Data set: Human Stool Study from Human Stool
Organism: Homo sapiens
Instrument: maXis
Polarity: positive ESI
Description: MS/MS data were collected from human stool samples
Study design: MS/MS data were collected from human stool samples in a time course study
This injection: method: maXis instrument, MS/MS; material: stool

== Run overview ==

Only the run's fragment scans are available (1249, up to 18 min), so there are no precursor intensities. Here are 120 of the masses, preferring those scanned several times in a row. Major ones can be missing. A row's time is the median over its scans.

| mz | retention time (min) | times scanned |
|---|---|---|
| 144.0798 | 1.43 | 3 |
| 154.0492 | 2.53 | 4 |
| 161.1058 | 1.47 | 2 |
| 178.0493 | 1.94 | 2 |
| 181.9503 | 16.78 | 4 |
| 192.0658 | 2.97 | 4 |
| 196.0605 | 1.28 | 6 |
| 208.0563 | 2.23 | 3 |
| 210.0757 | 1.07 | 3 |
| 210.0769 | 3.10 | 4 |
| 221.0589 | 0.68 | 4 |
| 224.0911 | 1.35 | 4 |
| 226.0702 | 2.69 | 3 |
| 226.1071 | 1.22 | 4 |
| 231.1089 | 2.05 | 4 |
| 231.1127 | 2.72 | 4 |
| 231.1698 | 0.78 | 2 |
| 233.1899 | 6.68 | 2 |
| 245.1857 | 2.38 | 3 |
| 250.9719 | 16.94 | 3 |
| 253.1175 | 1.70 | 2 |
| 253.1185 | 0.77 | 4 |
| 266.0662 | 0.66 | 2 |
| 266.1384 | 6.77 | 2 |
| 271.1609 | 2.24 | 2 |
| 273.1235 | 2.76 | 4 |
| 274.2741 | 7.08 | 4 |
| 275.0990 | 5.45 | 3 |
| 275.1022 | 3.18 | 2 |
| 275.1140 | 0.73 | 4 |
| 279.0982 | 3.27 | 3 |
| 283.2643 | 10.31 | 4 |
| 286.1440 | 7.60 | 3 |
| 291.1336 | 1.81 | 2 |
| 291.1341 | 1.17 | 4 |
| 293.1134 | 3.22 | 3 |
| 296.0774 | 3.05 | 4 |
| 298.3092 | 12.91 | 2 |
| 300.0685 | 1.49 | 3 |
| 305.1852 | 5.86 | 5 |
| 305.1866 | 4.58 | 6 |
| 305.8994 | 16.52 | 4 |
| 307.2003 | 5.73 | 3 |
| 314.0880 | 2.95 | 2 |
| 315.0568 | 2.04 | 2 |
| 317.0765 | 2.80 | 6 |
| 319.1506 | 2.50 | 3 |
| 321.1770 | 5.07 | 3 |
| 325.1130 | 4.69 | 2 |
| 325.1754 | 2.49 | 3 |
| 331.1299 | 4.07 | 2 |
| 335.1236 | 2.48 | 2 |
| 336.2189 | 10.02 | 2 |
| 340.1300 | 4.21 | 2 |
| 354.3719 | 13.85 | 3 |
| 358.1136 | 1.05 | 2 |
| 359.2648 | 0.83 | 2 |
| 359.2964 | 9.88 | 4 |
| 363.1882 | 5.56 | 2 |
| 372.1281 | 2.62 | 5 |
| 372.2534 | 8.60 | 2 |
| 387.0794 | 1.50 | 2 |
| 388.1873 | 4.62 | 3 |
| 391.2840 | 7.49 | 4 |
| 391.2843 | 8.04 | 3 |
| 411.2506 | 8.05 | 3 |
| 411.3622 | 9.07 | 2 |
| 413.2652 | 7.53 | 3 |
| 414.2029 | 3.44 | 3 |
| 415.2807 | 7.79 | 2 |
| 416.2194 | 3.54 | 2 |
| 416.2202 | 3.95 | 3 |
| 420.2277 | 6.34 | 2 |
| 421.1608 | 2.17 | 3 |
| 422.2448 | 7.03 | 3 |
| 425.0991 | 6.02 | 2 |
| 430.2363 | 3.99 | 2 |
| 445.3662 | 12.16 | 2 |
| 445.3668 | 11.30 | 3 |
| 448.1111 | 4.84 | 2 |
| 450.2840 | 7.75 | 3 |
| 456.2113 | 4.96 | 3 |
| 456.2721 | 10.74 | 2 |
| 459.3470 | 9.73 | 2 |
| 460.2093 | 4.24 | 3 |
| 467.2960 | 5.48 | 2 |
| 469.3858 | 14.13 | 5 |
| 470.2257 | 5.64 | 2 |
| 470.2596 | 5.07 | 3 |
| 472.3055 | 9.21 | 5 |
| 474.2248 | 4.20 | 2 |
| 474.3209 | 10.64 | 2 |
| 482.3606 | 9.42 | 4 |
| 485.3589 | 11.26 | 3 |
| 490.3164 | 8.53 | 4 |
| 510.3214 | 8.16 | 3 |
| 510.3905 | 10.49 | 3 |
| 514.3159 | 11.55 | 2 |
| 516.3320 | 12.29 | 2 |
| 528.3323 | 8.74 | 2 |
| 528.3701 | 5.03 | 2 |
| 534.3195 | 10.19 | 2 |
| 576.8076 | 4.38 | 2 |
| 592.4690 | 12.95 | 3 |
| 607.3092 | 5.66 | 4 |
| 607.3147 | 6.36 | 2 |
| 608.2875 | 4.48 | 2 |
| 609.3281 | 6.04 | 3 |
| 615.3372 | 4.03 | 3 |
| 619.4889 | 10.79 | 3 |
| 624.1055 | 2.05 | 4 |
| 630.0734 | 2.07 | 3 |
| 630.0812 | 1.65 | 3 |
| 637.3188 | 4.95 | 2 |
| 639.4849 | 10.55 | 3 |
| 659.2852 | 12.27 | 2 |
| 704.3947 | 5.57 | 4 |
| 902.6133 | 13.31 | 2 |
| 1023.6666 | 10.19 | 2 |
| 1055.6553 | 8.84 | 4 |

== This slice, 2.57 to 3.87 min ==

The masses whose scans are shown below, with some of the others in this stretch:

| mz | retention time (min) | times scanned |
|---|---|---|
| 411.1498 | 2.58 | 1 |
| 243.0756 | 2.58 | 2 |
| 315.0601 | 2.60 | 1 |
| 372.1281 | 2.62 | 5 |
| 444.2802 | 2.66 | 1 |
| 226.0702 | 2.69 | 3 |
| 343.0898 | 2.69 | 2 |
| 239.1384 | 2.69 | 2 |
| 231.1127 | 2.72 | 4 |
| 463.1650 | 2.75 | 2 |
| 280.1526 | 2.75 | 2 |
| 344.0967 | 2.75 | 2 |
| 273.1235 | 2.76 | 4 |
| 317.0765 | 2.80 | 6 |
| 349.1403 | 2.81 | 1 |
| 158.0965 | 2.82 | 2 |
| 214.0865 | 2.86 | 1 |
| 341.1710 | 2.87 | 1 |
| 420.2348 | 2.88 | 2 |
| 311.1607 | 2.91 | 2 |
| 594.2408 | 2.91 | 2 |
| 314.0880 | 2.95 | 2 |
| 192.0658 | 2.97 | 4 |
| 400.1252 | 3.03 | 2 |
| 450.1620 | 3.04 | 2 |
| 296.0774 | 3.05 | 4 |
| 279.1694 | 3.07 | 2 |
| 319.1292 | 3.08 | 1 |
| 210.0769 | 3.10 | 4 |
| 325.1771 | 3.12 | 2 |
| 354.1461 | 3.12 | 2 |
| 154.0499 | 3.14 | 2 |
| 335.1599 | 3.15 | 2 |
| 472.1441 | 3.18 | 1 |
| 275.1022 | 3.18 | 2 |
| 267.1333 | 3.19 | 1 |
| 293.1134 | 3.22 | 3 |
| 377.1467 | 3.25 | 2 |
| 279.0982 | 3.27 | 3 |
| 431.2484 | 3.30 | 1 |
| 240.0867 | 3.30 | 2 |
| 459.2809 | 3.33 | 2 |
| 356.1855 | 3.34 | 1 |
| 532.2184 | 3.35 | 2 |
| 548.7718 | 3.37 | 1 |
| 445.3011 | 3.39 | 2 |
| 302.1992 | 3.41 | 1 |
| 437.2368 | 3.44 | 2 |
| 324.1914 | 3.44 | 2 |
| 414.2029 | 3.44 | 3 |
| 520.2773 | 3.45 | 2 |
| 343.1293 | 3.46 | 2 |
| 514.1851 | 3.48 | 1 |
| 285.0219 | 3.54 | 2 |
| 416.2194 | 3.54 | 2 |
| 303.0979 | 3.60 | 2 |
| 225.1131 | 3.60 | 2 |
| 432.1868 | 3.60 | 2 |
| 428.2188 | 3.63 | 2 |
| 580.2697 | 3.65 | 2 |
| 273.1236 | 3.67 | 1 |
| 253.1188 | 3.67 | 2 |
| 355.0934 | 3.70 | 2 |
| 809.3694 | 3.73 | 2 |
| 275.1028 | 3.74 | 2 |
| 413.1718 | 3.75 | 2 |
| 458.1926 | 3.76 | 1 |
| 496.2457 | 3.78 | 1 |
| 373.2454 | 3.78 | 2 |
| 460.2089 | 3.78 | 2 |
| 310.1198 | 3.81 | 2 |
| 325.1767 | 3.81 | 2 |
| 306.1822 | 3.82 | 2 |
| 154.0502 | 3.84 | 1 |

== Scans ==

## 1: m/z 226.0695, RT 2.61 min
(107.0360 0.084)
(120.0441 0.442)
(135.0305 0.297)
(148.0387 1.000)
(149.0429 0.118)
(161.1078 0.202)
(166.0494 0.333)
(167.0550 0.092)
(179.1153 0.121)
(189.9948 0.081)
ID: Ion C10H12NO5+, likely [M+H]+ of C10H11NO5; structure open. Estimated probability 0.76.
Fragment ions:
  m/z 166.0494 C8H8NO3+ loss of C2H4O2
  m/z 148.0387 C8H6NO2+ loss of C2H6O3
  m/z 120.0441 C7H6NO+

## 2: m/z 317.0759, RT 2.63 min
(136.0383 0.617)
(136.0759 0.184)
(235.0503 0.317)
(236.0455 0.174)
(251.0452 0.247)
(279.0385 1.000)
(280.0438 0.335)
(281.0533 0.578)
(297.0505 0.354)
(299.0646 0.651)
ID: Neutral losses: H2O to 299.0646, 2 H2O to 281.0533. No formula scored well. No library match.

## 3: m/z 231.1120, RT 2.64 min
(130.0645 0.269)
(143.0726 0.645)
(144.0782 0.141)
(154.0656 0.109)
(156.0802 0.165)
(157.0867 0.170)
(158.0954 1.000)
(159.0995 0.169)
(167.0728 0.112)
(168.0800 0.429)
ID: Neutral formula C13H14N2O2 ([M+H]+); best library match Tetrahydroharman-3-carboxylic acid, SMILES CC1NC(C(=O)O)Cc2c1[nH]c1ccccc21. Stereochemistry is not determined.
Fragment ions:
  m/z 168.0800 C12H10N+ loss of CH5NO2
  m/z 158.0954 C11H12N+ loss of C2H3NO2
  m/z 156.0802 C11H10N+ loss of C2H5NO2
  m/z 154.0656 C11H8N+ loss of C2H7NO2
  m/z 130.0645 C9H8N+ indolylmethyl (quinolinium)

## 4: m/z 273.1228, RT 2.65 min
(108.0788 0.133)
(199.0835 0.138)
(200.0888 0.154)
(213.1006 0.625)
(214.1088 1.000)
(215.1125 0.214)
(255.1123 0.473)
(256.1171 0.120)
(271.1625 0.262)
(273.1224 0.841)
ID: Ion formula probably C15H17N2O3+. Estimated probability 0.79.
Fragment ions:
  m/z 273.1224 C15H17N2O3+ (precursor)
  m/z 255.1123 C15H15N2O2+ loss of H2O
  m/z 213.1006 C13H13N2O+ loss of C2H4O2
  m/z 108.0788 C7H10N+

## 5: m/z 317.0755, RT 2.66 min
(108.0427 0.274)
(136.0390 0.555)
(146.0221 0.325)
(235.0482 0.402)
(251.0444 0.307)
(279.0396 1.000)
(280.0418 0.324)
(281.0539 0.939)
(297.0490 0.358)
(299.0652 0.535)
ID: Neutral losses: H2O to 299.0652, 2 H2O to 281.0539. Tentative formulas, best first: C15H13N2O6+, score 0.72. If right, neutral C15H12N2O6, [M+H]+. Under C15H13N2O6+: assigned product ions: 299.0652 C15H11N2O5+, 281.0539 C15H9N2O4+, 136.0390 C7H6NO2+, 108.0427 C6H6NO+. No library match.

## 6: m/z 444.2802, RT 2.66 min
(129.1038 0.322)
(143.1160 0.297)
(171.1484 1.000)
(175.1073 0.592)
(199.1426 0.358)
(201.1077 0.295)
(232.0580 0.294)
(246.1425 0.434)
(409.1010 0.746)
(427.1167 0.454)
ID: Ion C20H38N5O6+, likely [M+H]+ of C20H37N5O6; structure open. Estimated probability 0.87. Likely class: Polypeptides. This scan alone may not settle the call.
Fragment ions:
  m/z 246.1425 C10H20N3O4+
  m/z 199.1426 C10H19N2O2+
  m/z 175.1073 C7H15N2O3+
  m/z 171.1484 C9H19N2O+
  m/z 129.1038 C6H13N2O+
Structure candidates for C20H37N5O6 [M+H]+, most likely first:
  CC(NC(=O)C(NC(=O)C(N)C(C)C)C(C)C)C(=O)NCC(=O)NC(C(=O)O)C(C)C (in silico), p=0.15
  none of these, p=0.85

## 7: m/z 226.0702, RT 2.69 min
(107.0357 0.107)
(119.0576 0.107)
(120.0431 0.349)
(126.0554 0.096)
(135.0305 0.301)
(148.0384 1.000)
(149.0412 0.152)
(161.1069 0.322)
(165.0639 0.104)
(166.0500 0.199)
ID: Ion C10H12NO5+, likely [M+H]+ of C10H11NO5; structure open. Estimated probability 0.70.
Fragment ions:
  m/z 166.0500 C8H8NO3+ loss of C2H4O2
  m/z 148.0384 C8H6NO2+ loss of C2H6O3
  m/z 126.0554 C6H8NO2+
  m/z 120.0431 C7H6NO+

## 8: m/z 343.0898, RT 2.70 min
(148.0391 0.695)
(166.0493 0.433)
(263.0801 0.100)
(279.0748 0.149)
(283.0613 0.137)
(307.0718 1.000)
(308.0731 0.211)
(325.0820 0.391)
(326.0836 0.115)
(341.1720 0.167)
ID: Ion C17H15N2O6+, likely [M+H]+ of C17H14N2O6; structure open. This scan alone may not settle the call. Estimated probability 0.83.
Fragment ions:
  m/z 325.0820 C17H13N2O5+ loss of H2O
  m/z 307.0718 C17H11N2O4+ loss of 2 H2O
  m/z 283.0613 C16H11O5+ loss of CH4N2O
  m/z 279.0748 C16H11N2O3+ loss of CH2O2 + H2O
  m/z 263.0801 C16H11N2O2+ loss of CH4O4
  m/z 166.0493 C8H8NO3+
  m/z 148.0391 C8H6NO2+

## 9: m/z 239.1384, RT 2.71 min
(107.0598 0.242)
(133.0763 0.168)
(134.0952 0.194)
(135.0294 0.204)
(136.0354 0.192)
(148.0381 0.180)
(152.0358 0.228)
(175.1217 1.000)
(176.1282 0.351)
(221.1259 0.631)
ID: Ion formula probably C12H19N2O3+. Estimated probability 0.57.
Fragment ions:
  m/z 221.1259 C12H17N2O2+ loss of H2O
  m/z 175.1217 C11H15N2+ loss of CH2O2 + H2O
  m/z 134.0952 C9H12N+
  m/z 133.0763 C8H9N2+
  m/z 107.0598 C6H7N2+

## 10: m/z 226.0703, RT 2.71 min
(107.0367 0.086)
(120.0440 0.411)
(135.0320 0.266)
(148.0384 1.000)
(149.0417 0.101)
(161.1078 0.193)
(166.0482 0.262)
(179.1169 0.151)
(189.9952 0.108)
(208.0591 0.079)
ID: Ion C10H12NO5+, likely [M+H]+ of C10H11NO5; structure open. Estimated probability 0.77.
Fragment ions:
  m/z 208.0591 C10H10NO4+ loss of H2O
  m/z 166.0482 C8H8NO3+ loss of C2H4O2
  m/z 148.0384 C8H6NO2+ loss of C2H6O3
  m/z 120.0440 C7H6NO+

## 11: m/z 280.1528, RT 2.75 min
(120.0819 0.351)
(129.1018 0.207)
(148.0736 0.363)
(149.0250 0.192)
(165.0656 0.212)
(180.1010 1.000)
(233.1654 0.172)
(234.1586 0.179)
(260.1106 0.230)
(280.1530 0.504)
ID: Ion formula C15H22NO4+; adduct and structure open. This scan alone may not settle the call.

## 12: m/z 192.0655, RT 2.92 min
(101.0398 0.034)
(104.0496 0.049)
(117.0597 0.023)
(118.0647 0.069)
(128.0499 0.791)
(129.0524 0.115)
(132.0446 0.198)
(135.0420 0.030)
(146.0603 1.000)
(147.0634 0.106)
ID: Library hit: (2-oxo-2,3-dihydro-1H-indol-3-yl)acetic acid; C10H9NO3; [M+H]+; O=C(O)CC1C(O)=Nc2ccccc21. Could also be 2-oxo-1,2,3,4-tetrahydroquinoline-4-carboxylic acid (O=C1CC(C(=O)O)c2ccccc2N1). Class: Organoheterocyclic compounds > Indoles and derivatives.
Fragment ions:
  m/z 146.0603 C9H8NO+ loss of CH2O2
  m/z 132.0446 C8H6NO+ loss of C2H4O2
  m/z 128.0499 C9H6N+ loss of CH2O2 + H2O
  m/z 118.0647 C8H8N+ loss of C2H2O3
  m/z 104.0496 C7H6N+ loss of C3H4O3
  m/z 101.0398 C8H5+ loss of C2H5NO3

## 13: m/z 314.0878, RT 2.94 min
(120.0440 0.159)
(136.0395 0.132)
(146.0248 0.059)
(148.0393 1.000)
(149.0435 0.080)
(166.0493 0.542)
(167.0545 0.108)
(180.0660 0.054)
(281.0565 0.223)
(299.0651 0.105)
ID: Ion C13H16NO8+, likely [M+H]+ of C13H15NO8; structure open. Estimated probability 0.96.
Fragment ions:
  m/z 180.0660 C9H10NO3+
  m/z 166.0493 C8H8NO3+
  m/z 148.0393 C8H6NO2+
  m/z 136.0395 C7H6NO2+
  m/z 120.0440 C7H6NO+
Structure candidates for C13H15NO8 [M+H]+, most likely first:
  CC(O)(CC(Nc1cc(C(=O)O)ccc1O)C(=O)O)C(=O)O, p=0.17
  O=CC(O)C(O)C(O)C(=O)CNc1c(O)cccc1C(=O)O (in silico), p=0.03
  none of these, p=0.80

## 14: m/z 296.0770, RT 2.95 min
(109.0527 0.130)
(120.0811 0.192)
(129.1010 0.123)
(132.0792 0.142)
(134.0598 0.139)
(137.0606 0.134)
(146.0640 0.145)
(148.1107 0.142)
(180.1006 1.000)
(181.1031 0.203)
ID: Ion formula C13H14NO7+; adduct and structure open. This ion alone may not settle the call. Estimated probability 0.94.
Fragment ions:
  m/z 180.1006 C10H14NO2+
  m/z 137.0606 C8H9O2+
  m/z 134.0598 C8H8NO+
  m/z 132.0792 C9H10N+
  m/z 120.0811 C8H10N+

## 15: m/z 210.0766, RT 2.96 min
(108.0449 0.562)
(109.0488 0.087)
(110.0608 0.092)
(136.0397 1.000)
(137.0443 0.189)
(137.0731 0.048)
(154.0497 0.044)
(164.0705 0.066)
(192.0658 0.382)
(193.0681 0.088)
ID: Ion formula C10H12NO4+; adduct and structure open. Estimated probability 1.00. Likely class: Benzene and substituted derivatives.
Fragment ions:
  m/z 192.0658 C10H10NO3+ loss of H2O
  m/z 164.0705 C9H10NO2+ loss of CH2O2
  m/z 154.0497 C7H8NO3+ loss of C3H4O
  m/z 136.0397 C7H6NO2+ loss of C3H6O2
  m/z 110.0608 C6H8NO+
  m/z 108.0449 C6H6NO+

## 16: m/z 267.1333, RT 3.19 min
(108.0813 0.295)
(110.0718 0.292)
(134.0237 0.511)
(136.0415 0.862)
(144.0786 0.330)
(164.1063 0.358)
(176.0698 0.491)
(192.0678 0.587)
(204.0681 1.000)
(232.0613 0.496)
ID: Neutral losses: C3H9NO2 to 176.0698. By mass alone: 108.0813 C7H10N+. No formula scored well. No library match.

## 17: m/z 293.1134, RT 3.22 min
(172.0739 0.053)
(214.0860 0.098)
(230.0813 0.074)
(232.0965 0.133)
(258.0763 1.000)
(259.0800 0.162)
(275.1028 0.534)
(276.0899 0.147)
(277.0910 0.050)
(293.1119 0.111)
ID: Ion formula C14H17N2O5+; adduct and structure open. Estimated probability 1.00.
Fragment ions:
  m/z 293.1119 C14H17N2O5+ (precursor)
  m/z 275.1028 C14H15N2O4+ loss of H2O
  m/z 258.0763 C14H12NO4+ loss of H2O + NH3
  m/z 232.0965 C13H14NO3+ loss of CH3NO2
  m/z 230.0813 C13H12NO3+ loss of CH5NO2
  m/z 214.0860 C13H12NO2+ loss of CH5NO3
  m/z 172.0739 C11H10NO+

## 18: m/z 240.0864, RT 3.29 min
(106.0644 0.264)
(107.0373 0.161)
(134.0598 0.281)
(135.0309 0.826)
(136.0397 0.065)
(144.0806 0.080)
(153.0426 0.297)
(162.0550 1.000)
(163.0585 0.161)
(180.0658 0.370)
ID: Ion formula C11H14NO5+; adduct and structure open. Estimated probability 1.00. Likely class: Carboxylic acids and derivatives.
Fragment ions:
  m/z 180.0658 C9H10NO3+ loss of C2H4O2
  m/z 162.0550 C9H8NO2+ loss of C2H6O3
  m/z 144.0806 C10H10N+ loss of CH4O5
  m/z 136.0397 C7H6NO2+
  m/z 134.0598 C8H8NO+
  m/z 106.0644 C7H8N+

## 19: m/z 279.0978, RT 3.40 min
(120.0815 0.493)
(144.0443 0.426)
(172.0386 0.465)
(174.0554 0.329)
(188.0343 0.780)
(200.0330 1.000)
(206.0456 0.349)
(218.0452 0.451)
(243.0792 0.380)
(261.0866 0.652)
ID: Ion formula C13H15N2O5+; adduct and structure open. Estimated probability 0.92.
Fragment ions:
  m/z 261.0866 C13H13N2O4+ loss of H2O
  m/z 218.0452 C11H8NO4+ loss of C2H7NO
  m/z 206.0456 C10H8NO4+ loss of C3H7NO
  m/z 200.0330 C11H6NO3+
  m/z 188.0343 C10H6NO3+ loss of C3H9NO2
  m/z 174.0554 C10H8NO2+
  m/z 172.0386 C10H6NO2+
  m/z 144.0443 C9H6NO+
  m/z 120.0815 C8H10N+

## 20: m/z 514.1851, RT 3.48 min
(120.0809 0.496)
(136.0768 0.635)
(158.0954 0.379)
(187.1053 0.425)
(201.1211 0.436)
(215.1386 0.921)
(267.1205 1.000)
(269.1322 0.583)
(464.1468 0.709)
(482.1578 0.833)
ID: Neutral losses: CH4O to 482.1578. No formula scored well. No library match.

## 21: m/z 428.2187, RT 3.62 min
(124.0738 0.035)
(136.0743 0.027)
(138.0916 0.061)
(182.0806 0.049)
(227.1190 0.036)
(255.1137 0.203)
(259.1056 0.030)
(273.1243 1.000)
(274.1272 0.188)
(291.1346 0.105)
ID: Ion formula C23H30N3O5+; adduct and structure open. Estimated probability 0.97.
Fragment ions:
  m/z 182.0806 C9H12NO3+
  m/z 138.0916 C8H12NO+

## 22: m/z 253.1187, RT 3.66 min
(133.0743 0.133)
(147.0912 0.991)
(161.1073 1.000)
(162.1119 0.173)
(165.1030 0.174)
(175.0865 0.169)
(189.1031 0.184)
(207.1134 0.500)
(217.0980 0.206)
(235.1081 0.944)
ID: Ion C12H17N2O4+, likely [M+H]+ of C12H16N2O4; structure open. Estimated probability 0.99. Likely class: Diazines.
Fragment ions:
  m/z 235.1081 C12H15N2O3+ loss of H2O
  m/z 217.0980 C12H13N2O2+ loss of 2 H2O
  m/z 207.1134 C11H15N2O2+ loss of CH2O2
  m/z 189.1031 C11H13N2O+ loss of CH2O2 + H2O
  m/z 175.0865 C10H11N2O+ loss of C2H6O3
  m/z 165.1030 C9H13N2O+ loss of C3H4O3
  m/z 161.1073 C10H13N2+ loss of C2H4O4
  m/z 147.0912 C9H11N2+
  m/z 133.0743 C8H9N2+
Structure candidates for C12H16N2O4 [M+H]+, most likely first:
  3-ethyl-2,5-pyrazinedipropanoic acid, CCc1nc(CCC(=O)O)cnc1CCC(=O)O, p=0.43
  Cc1nc(CCC(=O)O)c(C)nc1CCC(=O)O, p=0.11
  O=C(O)CCCc1cnc(CCCC(=O)O)cn1 (in silico), p=0.03
  none of these, p=0.43

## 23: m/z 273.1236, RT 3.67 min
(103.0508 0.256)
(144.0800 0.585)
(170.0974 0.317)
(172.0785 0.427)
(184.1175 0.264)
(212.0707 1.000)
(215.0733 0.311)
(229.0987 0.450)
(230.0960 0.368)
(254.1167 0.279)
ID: Neutral losses: C5H7NO3 to 144.0800. No formula scored well. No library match.

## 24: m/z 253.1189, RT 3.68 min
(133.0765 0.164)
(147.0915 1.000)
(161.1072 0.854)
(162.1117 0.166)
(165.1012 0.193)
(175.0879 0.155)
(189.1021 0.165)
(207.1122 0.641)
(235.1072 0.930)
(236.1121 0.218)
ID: Ion C12H17N2O4+, likely [M+H]+ of C12H16N2O4; structure open. Estimated probability 0.98. Likely class: Diazines.
Fragment ions:
  m/z 235.1072 C12H15N2O3+ loss of H2O
  m/z 207.1122 C11H15N2O2+ loss of CH2O2
  m/z 189.1021 C11H13N2O+ loss of CH2O2 + H2O
  m/z 175.0879 C10H11N2O+ loss of C2H6O3
  m/z 165.1012 C9H13N2O+ loss of C3H4O3
  m/z 161.1072 C10H13N2+ loss of C2H4O4
  m/z 147.0915 C9H11N2+
  m/z 133.0765 C8H9N2+
Structure candidates for C12H16N2O4 [M+H]+, most likely first:
  3-ethyl-2,5-pyrazinedipropanoic acid, CCc1nc(CCC(=O)O)cnc1CCC(=O)O, p=0.43
  Cc1nc(CCC(=O)O)c(C)nc1CCC(=O)O, p=0.11
  O=C(O)CCCc1cnc(CCCC(=O)O)cn1 (in silico), p=0.03
  none of these, p=0.43

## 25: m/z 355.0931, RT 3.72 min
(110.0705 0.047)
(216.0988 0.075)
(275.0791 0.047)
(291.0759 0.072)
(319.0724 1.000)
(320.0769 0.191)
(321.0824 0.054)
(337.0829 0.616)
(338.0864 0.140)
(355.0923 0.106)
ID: Ion C18H15N2O6+, likely [M+H]+ of C18H14N2O6; structure open. Estimated probability 0.79.
Fragment ions:
  m/z 355.0923 C18H15N2O6+ (precursor)
  m/z 337.0829 C18H13N2O5+ loss of H2O
  m/z 319.0724 C18H11N2O4+ loss of 2 H2O
  m/z 291.0759 C17H11N2O3+ loss of CH2O2 + H2O
  m/z 275.0791 C17H11N2O2+ loss of CH4O4
Structure candidates for C18H14N2O6 [M+H]+, most likely first:
  pyrazolofluostatin B, CC1(O)c2[nH]nc3c(O)c4c(c(c23)C(O)C1O)C(=O)c1cccc(O)c1-4, p=0.17
  none of these, p=0.83

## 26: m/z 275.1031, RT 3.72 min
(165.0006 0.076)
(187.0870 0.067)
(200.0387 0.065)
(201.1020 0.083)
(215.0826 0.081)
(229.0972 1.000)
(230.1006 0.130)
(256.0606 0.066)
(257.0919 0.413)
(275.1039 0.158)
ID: Comes out with scan 22, and together they fit one molecule, C12H16N2O4, as [M+H]+ there and [M+Na]+ here. Going by this scan only: Ion C14H15N2O4+, likely [M+H]+ of C14H14N2O4; structure open. Estimated probability 0.84.
Fragment ions:
  m/z 275.1039 C14H15N2O4+ (precursor)
  m/z 257.0919 C14H13N2O3+ loss of H2O
  m/z 229.0972 C13H13N2O2+ loss of CH2O2
  m/z 215.0826 C12H11N2O2+ loss of C2H4O2
  m/z 201.1020 C12H13N2O+ loss of C2H2O3
  m/z 187.0870 C11H11N2O+ loss of C3H4O3
Structure candidates for C14H14N2O4 [M+H]+, most likely first:
  Cn1c(C=CCO)c(O)c2c1C(=O)C=C(N1CC1)C2=O, p=0.05
  C=C1C2=C(C(=O)C(C)=C(OC)C2=O)N2CC3NC3C12O, p=0.04
  CC(=O)c1[nH]c2c(c1CO)C(=O)C(N1CC1)=C(C)C2=O, p=0.03
  none of these, p=0.88

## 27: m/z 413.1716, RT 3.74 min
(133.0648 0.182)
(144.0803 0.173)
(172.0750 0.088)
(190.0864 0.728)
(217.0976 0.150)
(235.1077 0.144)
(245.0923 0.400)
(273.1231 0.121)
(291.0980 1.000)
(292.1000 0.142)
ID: Ion C22H25N2O6+, likely [M+H]+ of C22H24N2O6; structure open. Estimated probability 0.91. Likely class: Carboxylic acids and derivatives.
Fragment ions:
  m/z 273.1231 C15H17N2O3+
  m/z 245.0923 C13H13N2O3+
  m/z 235.1077 C12H15N2O3+
  m/z 217.0976 C12H13N2O2+
  m/z 190.0864 C11H12NO2+
  m/z 172.0750 C11H10NO+
  m/z 144.0803 C10H10N+
  m/z 133.0648 C9H9O+
Structure candidates for C22H24N2O6 [M+H]+, most likely first:
  O=C(O)CN1C(=O)C(NC(CC(O)c2ccccc2)C(=O)O)CCc2ccccc21 (in silico), p=0.21
  none of these, p=0.79

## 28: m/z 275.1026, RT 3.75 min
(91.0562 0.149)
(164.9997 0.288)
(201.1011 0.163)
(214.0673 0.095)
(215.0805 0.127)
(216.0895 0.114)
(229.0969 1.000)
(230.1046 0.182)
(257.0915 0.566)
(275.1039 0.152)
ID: Comes out with scan 22, and the two masses fit one molecule, C12H16N2O4, as [M+H]+ there and [M+Na]+ here. Without that clue: Ion C14H15N2O4+, likely [M+H]+ of C14H14N2O4; structure open. Estimated probability 0.81.
Fragment ions:
  m/z 275.1039 C14H15N2O4+ (precursor)
  m/z 257.0915 C14H13N2O3+ loss of H2O
  m/z 229.0969 C13H13N2O2+ loss of CH2O2
  m/z 215.0805 C12H11N2O2+ loss of C2H4O2
  m/z 201.1011 C12H13N2O+ loss of C2H2O3

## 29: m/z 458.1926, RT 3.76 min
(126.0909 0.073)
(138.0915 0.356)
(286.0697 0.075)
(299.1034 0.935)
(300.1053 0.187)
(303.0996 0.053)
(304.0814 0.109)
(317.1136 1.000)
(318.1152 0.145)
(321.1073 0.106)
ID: Ion formula probably C23H28N3O7+. Estimated probability 0.82.
Fragment ions:
  m/z 321.1073 C15H17N2O6+
  m/z 304.0814 C15H14NO6+
  m/z 286.0697 C15H12NO5+
  m/z 138.0915 C8H12NO+
  m/z 126.0909 C7H12NO+

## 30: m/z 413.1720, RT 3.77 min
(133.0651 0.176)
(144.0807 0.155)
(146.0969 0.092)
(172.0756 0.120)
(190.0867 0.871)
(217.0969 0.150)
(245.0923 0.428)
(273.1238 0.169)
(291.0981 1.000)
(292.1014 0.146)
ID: Ion C22H25N2O6+, likely [M+H]+ of C22H24N2O6; structure open. Estimated probability 0.91. Likely class: Carboxylic acids and derivatives.
Fragment ions:
  m/z 245.0923 C13H13N2O3+
  m/z 217.0969 C12H13N2O2+
  m/z 190.0867 C11H12NO2+
  m/z 172.0756 C11H10NO+
  m/z 146.0969 C10H12N+
  m/z 144.0807 C10H10N+
  m/z 133.0651 C9H9O+
Structure candidates for C22H24N2O6 [M+H]+, most likely first:
  O=C(O)CN1C(=O)C(NC(CC(O)c2ccccc2)C(=O)O)CCc2ccccc21 (in silico), p=0.21
  none of these, p=0.79

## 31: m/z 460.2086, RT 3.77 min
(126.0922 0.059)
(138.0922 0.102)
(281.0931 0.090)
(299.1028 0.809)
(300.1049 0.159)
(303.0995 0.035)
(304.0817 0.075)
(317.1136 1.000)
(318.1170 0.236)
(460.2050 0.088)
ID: Ion formula probably C23H30N3O7+. This scan alone may not settle the call. Estimated probability 0.71.
Fragment ions:
  m/z 304.0817 C15H14NO6+
  m/z 138.0922 C8H12NO+
  m/z 126.0922 C7H12NO+

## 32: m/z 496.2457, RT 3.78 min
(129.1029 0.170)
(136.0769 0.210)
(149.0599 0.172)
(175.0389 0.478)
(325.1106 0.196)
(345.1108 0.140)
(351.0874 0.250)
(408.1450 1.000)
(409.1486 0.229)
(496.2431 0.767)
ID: Ion C27H34N3O6+, likely [M+H]+ of C27H33N3O6; structure open. This scan alone may not settle the call. Estimated probability 0.91.
Fragment ions:
  m/z 496.2431 C27H34N3O6+ (precursor)
  m/z 408.1450 C23H22NO6+ loss of C4H12N2
  m/z 351.0874 C20H15O6+
  m/z 345.1108 C17H17N2O6+
  m/z 175.0389 C10H7O3+
  m/z 149.0599 C9H9O2+
  m/z 136.0769 C8H10NO+
  m/z 129.1029 C6H13N2O+
Structure candidates for C27H33N3O6 [M+H]+, most likely first:
  COc1ccc2cc1Oc1cc(cc(OC)c1O)C=CC(=O)NCCCCNCCCNC(=O)C=C2, p=0.06
  COc1cc2ccc1Oc1cc(cc(OC)c1O)C=CC(=O)NCCCCNCCCNC(=O)C=C2 (in silico), p=0.04
  COc1c2ccc(c1OC)Oc1cc(ccc1O)C=CC(=O)NCCCNCCCCNC(=O)C=C2, p=0.03
  none of these, p=0.87

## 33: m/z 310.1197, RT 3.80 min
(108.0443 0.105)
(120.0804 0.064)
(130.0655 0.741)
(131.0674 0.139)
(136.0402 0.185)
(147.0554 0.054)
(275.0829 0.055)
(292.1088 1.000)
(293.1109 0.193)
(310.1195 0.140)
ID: Ion C17H16N3O3+, likely [M+H]+ of C17H15N3O3; structure open. Estimated probability 0.75.
Fragment ions:
  m/z 310.1195 C17H16N3O3+ (precursor)
  m/z 292.1088 C17H14N3O2+ loss of H2O
  m/z 275.0829 C17H11N2O2+ loss of H2O + NH3
  m/z 147.0554 C8H7N2O+
  m/z 136.0402 C7H6NO2+
  m/z 130.0655 C9H8N+
  m/z 120.0804 C8H10N+
  m/z 108.0443 C6H6NO+

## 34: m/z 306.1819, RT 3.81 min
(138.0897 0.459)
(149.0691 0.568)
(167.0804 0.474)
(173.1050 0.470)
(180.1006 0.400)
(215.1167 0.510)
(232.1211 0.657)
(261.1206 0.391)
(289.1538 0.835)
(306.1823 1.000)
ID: Neutral losses: NH3 to 289.1538, C3H9NO2 to 215.1167. Tentative formulas, best first: C16H24N3O3+, score 0.89. If right, neutral C16H23N3O3, [M+H]+. Under C16H24N3O3+: fragments: 289.1538 C16H21N2O3+, 261.1206 C14H17N2O3+, 215.1167 C13H15N2O+, 180.1006 C10H14NO2+, 173.1050 C11H13N2+, 167.0804 C8H11N2O2+, 149.0691 C8H9N2O+, 138.0897 C8H12NO+. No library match.

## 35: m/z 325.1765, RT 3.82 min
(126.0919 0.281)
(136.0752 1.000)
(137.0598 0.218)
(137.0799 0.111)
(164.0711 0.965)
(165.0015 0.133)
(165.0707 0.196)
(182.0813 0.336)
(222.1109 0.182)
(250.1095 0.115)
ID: Ion formula probably C16H25N2O5+. The call may need more than this one scan. Estimated probability 0.71.
Fragment ions:
  m/z 222.1109 C12H16NO3+
  m/z 182.0813 C9H12NO3+
  m/z 165.0707 C13H9+
  m/z 164.0711 C9H10NO2+
  m/z 137.0598 C8H9O2+
  m/z 136.0752 C8H10NO+
  m/z 126.0919 C7H12NO+

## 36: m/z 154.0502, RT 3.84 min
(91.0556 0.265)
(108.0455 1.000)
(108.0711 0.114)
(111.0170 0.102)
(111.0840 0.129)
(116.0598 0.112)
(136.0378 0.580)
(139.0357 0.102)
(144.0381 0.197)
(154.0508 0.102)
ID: Neutral losses: CH2O2 to 108.0455. Tentative formulas, best first: C7H8NO3+, score 0.92. If right, neutral C7H7NO3, [M+H]+. Under C7H8NO3+: fragment formulas: 136.0378 C7H6NO2+, 108.0455 C6H6NO+. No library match.

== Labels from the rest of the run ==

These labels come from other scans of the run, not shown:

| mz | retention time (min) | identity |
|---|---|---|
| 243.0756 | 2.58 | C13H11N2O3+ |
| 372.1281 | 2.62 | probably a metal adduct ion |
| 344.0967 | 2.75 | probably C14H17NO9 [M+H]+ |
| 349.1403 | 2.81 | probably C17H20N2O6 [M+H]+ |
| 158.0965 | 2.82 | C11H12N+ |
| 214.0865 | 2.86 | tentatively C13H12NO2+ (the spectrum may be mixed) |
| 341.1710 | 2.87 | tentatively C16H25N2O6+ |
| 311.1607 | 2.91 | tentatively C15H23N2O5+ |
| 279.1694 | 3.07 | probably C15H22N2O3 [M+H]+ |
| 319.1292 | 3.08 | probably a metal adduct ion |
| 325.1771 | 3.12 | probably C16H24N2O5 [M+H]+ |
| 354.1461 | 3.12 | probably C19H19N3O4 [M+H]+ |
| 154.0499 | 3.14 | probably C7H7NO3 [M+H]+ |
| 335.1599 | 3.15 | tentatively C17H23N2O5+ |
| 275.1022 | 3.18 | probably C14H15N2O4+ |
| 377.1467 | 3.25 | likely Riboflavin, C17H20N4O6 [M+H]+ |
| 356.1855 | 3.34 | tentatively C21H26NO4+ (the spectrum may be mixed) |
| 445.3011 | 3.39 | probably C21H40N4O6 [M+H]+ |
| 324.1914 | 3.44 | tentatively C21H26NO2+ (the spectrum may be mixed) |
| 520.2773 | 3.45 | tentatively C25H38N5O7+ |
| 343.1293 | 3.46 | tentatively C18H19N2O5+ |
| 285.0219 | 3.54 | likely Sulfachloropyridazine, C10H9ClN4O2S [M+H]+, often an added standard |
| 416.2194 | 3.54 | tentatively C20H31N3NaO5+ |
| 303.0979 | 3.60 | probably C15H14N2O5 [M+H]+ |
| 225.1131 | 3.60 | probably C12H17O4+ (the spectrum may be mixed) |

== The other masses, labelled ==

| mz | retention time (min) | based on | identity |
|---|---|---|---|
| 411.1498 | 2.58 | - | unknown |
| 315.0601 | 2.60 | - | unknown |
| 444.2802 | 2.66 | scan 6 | probably C20H37N5O6 [M+H]+ |
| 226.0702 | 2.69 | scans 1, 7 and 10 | probably C10H11NO5 [M+H]+ |
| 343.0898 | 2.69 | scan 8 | probably C17H14N2O6 [M+H]+ |
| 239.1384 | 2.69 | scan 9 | tentatively C12H19N2O3+ |
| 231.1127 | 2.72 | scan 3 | putatively Tetrahydroharman-3-carboxylic acid, C13H14N2O2 [M+H]+ |
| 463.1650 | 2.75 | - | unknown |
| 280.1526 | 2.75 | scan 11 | probably C15H22NO4+ |
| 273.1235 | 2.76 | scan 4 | tentatively C15H17N2O3+ |
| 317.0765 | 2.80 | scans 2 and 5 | unknown |
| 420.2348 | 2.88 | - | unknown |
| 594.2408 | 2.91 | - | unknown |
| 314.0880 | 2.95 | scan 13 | probably C13H15NO8 [M+H]+ |
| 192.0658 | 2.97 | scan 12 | putatively (2-oxo-2,3-dihydro-1H-indol-3-yl)acetic acid or an isomer, C10H9NO3 [M+H]+ |
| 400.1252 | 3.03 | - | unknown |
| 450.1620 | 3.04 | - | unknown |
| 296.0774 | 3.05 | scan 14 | probably C13H14NO7+ |
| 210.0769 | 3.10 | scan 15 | C10H12NO4+ |
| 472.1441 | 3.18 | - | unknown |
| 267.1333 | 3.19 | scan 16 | unknown |
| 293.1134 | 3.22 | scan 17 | C14H17N2O5+ |
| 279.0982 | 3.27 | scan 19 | C13H15N2O5+ |
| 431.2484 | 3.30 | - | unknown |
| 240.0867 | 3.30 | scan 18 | C11H14NO5+ |
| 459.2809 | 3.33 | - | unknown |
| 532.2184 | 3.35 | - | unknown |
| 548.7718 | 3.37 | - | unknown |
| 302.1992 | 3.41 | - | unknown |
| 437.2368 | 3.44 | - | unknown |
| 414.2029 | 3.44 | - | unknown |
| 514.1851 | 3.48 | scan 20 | unknown |
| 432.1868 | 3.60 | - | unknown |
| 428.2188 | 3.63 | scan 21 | C23H30N3O5+ |
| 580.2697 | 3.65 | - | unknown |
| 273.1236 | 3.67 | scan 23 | unknown |
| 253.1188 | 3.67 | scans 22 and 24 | probably C12H16N2O4 [M+H]+ |
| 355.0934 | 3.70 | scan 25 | probably C18H14N2O6 [M+H]+ |
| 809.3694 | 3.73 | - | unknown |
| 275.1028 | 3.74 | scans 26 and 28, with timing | probably C14H14N2O4 [M+H]+, though it may just be [M+Na]+ of the molecule that gives 253.1188 (C12H16N2O4) |
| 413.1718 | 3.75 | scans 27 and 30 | probably C22H24N2O6 [M+H]+ |
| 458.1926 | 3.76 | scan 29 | tentatively C23H28N3O7+ |
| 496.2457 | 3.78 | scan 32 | probably C27H33N3O6 [M+H]+ |
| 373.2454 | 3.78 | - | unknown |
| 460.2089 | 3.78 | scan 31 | tentatively C23H30N3O7+ |
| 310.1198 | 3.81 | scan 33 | probably C17H15N3O3 [M+H]+ |
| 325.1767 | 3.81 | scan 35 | tentatively C16H25N2O5+ |
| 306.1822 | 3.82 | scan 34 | unknown |
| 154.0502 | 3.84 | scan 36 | unknown |